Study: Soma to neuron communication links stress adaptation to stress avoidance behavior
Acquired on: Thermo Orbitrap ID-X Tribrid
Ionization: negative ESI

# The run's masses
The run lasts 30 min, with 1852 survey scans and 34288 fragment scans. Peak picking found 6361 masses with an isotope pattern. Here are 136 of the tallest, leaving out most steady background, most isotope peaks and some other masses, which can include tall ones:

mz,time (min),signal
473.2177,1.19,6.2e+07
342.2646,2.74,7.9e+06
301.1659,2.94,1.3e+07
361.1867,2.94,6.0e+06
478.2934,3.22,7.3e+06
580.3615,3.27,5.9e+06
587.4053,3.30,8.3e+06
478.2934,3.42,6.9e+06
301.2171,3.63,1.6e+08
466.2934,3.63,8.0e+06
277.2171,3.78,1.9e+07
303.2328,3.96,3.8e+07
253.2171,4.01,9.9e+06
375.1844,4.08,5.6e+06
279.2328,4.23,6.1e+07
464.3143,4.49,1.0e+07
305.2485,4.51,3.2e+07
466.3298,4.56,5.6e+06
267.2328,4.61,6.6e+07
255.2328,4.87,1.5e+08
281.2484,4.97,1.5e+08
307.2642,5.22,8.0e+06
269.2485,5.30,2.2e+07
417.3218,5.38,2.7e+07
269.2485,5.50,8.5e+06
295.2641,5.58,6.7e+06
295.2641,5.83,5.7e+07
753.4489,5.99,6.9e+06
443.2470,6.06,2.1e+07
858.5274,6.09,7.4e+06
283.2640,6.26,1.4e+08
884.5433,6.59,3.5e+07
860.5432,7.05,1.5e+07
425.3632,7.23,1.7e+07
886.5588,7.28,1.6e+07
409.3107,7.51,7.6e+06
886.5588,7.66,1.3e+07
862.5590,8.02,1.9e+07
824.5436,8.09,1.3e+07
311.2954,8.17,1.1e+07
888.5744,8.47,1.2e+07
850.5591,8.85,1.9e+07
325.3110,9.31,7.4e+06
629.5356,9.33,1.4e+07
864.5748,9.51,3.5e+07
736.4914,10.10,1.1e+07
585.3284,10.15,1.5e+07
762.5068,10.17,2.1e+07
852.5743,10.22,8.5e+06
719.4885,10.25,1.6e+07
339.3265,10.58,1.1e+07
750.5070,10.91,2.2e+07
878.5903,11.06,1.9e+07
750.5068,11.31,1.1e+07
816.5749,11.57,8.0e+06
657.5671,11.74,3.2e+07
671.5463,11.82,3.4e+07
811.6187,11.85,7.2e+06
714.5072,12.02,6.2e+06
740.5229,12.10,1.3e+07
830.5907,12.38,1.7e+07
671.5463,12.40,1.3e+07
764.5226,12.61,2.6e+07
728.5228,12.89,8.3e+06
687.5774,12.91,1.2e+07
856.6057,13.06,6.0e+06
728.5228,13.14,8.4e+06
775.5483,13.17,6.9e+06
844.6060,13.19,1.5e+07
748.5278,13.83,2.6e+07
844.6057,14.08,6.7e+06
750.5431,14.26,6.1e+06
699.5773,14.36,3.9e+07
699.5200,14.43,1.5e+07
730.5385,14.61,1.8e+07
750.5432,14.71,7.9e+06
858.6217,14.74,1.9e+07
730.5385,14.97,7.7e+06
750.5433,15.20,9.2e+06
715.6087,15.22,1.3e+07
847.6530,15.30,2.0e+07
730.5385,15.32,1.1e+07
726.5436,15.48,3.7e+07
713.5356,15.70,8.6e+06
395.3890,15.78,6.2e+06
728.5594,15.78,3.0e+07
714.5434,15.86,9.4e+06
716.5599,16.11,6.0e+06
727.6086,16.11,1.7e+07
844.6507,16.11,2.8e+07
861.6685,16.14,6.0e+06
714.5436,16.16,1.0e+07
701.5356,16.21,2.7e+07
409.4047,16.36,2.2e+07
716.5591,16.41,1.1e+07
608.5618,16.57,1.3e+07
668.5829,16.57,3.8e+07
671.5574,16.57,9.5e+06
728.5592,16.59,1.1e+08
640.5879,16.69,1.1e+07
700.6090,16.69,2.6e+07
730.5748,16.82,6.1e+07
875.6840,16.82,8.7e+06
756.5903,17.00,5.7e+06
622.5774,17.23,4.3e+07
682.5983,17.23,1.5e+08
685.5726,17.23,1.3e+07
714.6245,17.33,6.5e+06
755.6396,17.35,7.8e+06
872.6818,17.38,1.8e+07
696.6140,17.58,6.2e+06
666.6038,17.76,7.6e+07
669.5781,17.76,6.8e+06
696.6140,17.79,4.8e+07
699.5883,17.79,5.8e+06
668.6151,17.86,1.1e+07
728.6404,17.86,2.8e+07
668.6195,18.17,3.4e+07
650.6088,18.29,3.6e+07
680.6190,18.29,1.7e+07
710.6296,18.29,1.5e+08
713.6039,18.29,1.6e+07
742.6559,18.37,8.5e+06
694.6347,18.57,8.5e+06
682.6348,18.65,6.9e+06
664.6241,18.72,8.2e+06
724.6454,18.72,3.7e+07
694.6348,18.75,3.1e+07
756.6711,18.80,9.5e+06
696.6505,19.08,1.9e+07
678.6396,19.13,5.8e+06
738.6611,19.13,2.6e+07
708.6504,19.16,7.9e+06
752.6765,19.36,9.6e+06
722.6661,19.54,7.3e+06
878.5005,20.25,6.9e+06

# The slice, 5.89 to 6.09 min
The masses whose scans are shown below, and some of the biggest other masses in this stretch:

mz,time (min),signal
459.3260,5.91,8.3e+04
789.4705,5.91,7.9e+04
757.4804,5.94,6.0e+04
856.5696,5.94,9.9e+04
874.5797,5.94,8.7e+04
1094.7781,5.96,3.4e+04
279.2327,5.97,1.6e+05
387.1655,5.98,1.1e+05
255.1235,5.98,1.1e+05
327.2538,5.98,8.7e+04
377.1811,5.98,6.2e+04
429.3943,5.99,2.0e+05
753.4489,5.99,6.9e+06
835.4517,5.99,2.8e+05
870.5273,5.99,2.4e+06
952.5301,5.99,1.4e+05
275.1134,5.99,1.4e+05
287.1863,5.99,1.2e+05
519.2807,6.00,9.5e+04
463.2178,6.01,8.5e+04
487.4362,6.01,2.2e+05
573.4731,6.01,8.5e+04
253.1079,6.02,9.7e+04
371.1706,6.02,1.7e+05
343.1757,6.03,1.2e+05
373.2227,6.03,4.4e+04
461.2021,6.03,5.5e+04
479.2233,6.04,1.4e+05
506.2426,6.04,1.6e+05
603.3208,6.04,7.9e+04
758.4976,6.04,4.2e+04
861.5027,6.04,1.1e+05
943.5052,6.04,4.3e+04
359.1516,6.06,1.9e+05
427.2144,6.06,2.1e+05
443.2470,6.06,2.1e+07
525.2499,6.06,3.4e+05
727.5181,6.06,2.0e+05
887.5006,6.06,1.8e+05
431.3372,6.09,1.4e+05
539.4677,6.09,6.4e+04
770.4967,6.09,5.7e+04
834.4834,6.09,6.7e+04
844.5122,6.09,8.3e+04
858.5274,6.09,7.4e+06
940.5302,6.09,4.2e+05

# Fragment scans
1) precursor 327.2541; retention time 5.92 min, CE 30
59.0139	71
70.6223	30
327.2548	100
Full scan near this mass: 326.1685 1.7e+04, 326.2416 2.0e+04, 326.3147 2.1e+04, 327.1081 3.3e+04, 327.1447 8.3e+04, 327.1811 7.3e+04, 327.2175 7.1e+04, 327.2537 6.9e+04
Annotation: Ion formula C19H35O4-; adduct and structure open. A better scan would help confirm this. Estimated probability 0.97. The spectrum may be mixed.
Fragment ions:
59.0139 C2H3O2-
327.2548 precursor

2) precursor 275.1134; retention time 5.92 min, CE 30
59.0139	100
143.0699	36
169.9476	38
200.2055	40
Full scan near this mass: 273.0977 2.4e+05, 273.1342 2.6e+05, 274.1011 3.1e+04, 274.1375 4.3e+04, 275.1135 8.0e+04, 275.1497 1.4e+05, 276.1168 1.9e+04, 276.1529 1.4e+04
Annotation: Best ion formula, uncertain: C12H19O7-. The spectrum may be mixed.

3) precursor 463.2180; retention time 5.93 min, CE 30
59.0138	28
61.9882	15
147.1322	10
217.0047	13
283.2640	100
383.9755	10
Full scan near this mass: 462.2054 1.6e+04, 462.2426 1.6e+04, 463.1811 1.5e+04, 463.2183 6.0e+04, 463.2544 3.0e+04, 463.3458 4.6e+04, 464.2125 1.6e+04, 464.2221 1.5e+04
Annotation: Best ion formula, uncertain: C21H35O11-. This ion alone may not settle the call. Estimated probability 0.76. The spectrum may be mixed.
Fragment ions:
59.0138 C2H3O2-

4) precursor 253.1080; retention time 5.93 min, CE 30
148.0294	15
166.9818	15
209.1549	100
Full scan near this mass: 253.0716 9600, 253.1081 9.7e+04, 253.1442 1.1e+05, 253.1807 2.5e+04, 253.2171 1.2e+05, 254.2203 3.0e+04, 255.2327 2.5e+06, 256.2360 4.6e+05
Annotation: Best ion formula, uncertain: C13H17O5-. This ion alone may not settle the call. The spectrum may be mixed.

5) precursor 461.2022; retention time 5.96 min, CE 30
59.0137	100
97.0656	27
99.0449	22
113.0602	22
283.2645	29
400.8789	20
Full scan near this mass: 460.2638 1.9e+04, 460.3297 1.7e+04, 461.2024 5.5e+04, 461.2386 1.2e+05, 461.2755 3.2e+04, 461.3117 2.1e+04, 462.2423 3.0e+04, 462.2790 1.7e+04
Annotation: Ion formula C21H33O11-; adduct and structure open. Estimated probability 0.99.
Fragment ions:
59.0137 C2H3O2-
97.0656 C6H9O-
99.0449 C5H7O2-
113.0602 C6H9O2-

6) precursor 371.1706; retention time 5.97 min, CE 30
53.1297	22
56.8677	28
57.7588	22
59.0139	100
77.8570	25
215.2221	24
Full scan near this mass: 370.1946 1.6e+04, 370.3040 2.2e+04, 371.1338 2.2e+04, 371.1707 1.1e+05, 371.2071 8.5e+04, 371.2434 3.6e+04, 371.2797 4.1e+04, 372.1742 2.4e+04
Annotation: Ion formula C18H27O8-; adduct and structure open. A better scan would help confirm this. The spectrum may be mixed.

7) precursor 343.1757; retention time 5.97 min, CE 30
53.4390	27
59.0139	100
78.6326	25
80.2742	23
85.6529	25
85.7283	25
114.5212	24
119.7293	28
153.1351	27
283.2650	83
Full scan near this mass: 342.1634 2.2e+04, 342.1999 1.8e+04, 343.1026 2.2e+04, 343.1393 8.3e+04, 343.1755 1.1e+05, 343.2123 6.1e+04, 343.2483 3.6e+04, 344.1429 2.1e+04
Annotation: Best ion formula, uncertain: C17H27O7-. Some main peaks are unassigned, so the spectrum may be mixed. The spectrum may be mixed.

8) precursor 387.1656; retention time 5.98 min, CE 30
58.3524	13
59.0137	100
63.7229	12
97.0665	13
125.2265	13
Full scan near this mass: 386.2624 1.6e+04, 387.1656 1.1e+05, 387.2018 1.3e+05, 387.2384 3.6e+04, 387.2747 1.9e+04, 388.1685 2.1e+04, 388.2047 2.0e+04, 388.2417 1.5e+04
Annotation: Ion formula C18H27O9-; adduct and structure open. Estimated probability 0.98. The spectrum may be mixed.
Fragment ions:
59.0137 C2H3O2-
97.0665 C6H9O-

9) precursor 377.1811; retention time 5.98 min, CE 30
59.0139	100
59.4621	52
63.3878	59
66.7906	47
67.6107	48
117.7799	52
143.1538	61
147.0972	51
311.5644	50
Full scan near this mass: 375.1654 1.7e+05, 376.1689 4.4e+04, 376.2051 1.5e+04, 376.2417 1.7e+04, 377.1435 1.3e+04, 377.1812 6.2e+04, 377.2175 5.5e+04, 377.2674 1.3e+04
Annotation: Best ion formula, uncertain: C17H29O9-. Some main peaks are unassigned, so the spectrum may be mixed. The spectrum may be mixed.

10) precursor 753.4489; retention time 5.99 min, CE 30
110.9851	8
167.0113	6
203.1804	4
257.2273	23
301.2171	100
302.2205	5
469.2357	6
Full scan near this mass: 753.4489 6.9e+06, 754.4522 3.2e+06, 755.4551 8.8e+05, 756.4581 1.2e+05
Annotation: C44H67O8P, seen as [M-H]-: *OCC(COP(=O)(O)OC)O* with * = 2 chains, 40:10 in total. Only the total of carbons and double bonds is known.
Fragment ions:
167.0113 C4H8O5P-
203.1804 C15H23-
257.2273 C19H29-
301.2171 C20H29O2-
469.2357 C24H38O7P-

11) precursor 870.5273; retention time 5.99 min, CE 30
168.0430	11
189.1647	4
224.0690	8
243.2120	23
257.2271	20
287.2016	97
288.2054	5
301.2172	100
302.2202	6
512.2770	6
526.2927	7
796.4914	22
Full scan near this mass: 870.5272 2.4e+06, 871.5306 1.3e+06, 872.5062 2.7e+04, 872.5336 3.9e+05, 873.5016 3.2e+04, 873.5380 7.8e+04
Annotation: Fragments are those of a phosphatidylcholine. Mass fits PC 19:5_20:5, C47H74NO8P, as [M+CH3COO]-.
Fragment ions:
168.0430 C4H11NO4P-
189.1647 C14H21-
224.0690 C7H15NO5P-
243.2120 C18H27-
257.2271 C19H29-
287.2016 C19H27O2-
301.2172 C20H29O2-
512.2770 C26H43NO7P-
526.2927 C27H45NO7P-
796.4914 C46H71NO8P- (loss of C3H6O2)

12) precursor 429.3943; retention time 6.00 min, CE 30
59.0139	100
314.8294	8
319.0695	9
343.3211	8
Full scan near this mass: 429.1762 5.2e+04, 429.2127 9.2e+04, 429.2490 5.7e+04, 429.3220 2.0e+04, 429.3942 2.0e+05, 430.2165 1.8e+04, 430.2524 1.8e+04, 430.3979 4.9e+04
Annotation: Ion formula C26H53O4-; adduct and structure open. Estimated probability 0.96.
Fragment ions:
59.0139 C2H3O2-
343.3211 C21H43O3- (loss of C5H10O)

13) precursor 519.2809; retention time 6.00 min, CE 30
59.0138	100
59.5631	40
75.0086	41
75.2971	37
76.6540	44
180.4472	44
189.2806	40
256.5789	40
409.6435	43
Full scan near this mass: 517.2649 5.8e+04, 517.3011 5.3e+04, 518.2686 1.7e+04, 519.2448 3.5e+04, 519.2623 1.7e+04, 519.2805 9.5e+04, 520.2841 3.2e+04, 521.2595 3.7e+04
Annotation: Best ion formula, uncertain: C25H43O11-. A better scan would help confirm this. Some main peaks are unassigned, so the spectrum may be mixed.

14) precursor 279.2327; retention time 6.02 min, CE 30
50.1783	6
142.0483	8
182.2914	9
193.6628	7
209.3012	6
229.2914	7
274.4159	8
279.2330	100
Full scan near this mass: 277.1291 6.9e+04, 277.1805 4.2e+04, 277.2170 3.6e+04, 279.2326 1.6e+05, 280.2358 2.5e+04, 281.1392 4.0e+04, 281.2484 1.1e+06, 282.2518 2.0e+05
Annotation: Best ion formula, uncertain: C18H31O2-. A better scan would help confirm this.

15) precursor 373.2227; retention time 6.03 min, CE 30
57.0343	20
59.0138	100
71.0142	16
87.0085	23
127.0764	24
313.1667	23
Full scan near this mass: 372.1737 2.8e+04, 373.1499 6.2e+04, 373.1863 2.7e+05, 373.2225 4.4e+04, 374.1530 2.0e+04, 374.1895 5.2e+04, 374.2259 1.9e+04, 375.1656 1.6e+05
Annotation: Ion formula C19H33O7-; adduct and structure open. Estimated probability 0.91.
Fragment ions:
57.0343 C3H5O-
59.0138 C2H3O2-
71.0142 C3H3O2-
87.0085 C3H3O3-
127.0764 C7H11O2-

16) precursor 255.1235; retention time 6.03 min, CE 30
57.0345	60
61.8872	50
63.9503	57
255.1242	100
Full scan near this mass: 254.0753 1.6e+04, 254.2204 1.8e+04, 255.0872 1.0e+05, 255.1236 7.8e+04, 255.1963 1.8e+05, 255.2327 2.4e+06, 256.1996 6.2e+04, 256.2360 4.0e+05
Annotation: Best ion formula, uncertain: C13H19O5-. The spectrum may be mixed.

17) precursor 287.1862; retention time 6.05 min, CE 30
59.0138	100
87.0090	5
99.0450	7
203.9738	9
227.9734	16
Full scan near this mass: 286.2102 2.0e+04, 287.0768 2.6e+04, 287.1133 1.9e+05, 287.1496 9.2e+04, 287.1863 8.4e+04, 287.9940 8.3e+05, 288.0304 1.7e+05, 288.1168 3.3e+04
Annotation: Ion formula C15H27O5-; adduct and structure open. This ion alone may not settle the call. Estimated probability 0.94.
Fragment ions:
59.0138 C2H3O2-
87.0090 C3H3O3-
99.0450 C5H7O2-

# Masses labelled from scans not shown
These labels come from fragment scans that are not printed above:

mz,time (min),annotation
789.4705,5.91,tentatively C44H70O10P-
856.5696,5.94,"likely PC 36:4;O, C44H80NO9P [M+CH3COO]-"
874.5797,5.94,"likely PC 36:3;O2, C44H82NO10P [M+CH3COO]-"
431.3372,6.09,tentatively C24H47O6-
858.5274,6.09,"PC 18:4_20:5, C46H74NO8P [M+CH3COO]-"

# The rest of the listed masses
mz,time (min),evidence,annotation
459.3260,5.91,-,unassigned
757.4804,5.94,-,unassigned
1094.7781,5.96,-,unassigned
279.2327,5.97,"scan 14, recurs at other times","tentatively C18H31O2- (perhaps background, or a peak's tail)"
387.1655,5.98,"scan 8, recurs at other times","C18H27O9- (the spectrum may be mixed) (perhaps background, or a peak's tail)"
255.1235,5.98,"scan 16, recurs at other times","tentatively C13H19O5- (the spectrum may be mixed) (perhaps background, or a peak's tail)"
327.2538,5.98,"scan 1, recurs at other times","probably C19H35O4- (the spectrum may be mixed) (perhaps background, or a peak's tail)"
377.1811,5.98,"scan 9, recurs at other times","tentatively C17H29O9- (the spectrum may be mixed) (perhaps background, or a peak's tail)"
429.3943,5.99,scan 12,C26H53O4-
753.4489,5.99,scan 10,probably C44H67O8P [M-H]-
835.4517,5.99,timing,probably [M-H+CH3COONa]- of the molecule that gives 753.4489 (C44H67O8P)
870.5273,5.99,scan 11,"PC 19:5_20:5, C47H74NO8P [M+CH3COO]-"
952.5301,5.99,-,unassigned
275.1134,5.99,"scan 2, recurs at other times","tentatively C12H19O7- (the spectrum may be mixed) (perhaps background, or a peak's tail)"
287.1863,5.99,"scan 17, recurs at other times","probably C15H27O5- (perhaps background, or a peak's tail)"
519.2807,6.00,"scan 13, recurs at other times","tentatively C25H43O11- (the spectrum may be mixed) (perhaps background, or a peak's tail)"
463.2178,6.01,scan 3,tentatively C21H35O11- (the spectrum may be mixed)
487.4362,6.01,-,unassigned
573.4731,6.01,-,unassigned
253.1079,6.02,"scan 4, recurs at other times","tentatively C13H17O5- (the spectrum may be mixed) (perhaps background, or a peak's tail)"
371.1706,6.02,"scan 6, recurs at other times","probably C18H27O8- (the spectrum may be mixed) (perhaps background, or a peak's tail)"
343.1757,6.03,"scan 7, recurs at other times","tentatively C17H27O7- (the spectrum may be mixed) (perhaps background, or a peak's tail)"
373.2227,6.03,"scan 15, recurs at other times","C19H33O7- (perhaps background, or a peak's tail)"
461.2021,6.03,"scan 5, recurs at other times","C21H33O11- (perhaps background, or a peak's tail)"
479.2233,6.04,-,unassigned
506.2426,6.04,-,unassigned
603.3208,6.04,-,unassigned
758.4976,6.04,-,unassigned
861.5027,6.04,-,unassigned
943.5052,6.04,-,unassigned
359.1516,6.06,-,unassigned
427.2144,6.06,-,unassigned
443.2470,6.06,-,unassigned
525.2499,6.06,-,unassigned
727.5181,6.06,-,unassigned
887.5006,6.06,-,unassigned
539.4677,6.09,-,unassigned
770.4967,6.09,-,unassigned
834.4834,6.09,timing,probably [M+Cl]- of the molecule that gives 858.5274 (PC 18:4_20:5)
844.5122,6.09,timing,probably [M+HCOO]- of the molecule that gives 858.5274 (PC 18:4_20:5)
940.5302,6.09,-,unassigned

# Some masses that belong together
- At 5.99 min, 2 masses probably come from one molecule, C44H67O8P: 753.4489 [M-H]- and 835.4517 [M-H+CH3COONa]-.
- At 6.09 min, 3 masses probably come from one molecule, PC 18:4_20:5 (C46H74NO8P): 858.5274 [M+CH3COO]-, 844.5122 [M+HCOO]- and 834.4834 [M+Cl]-.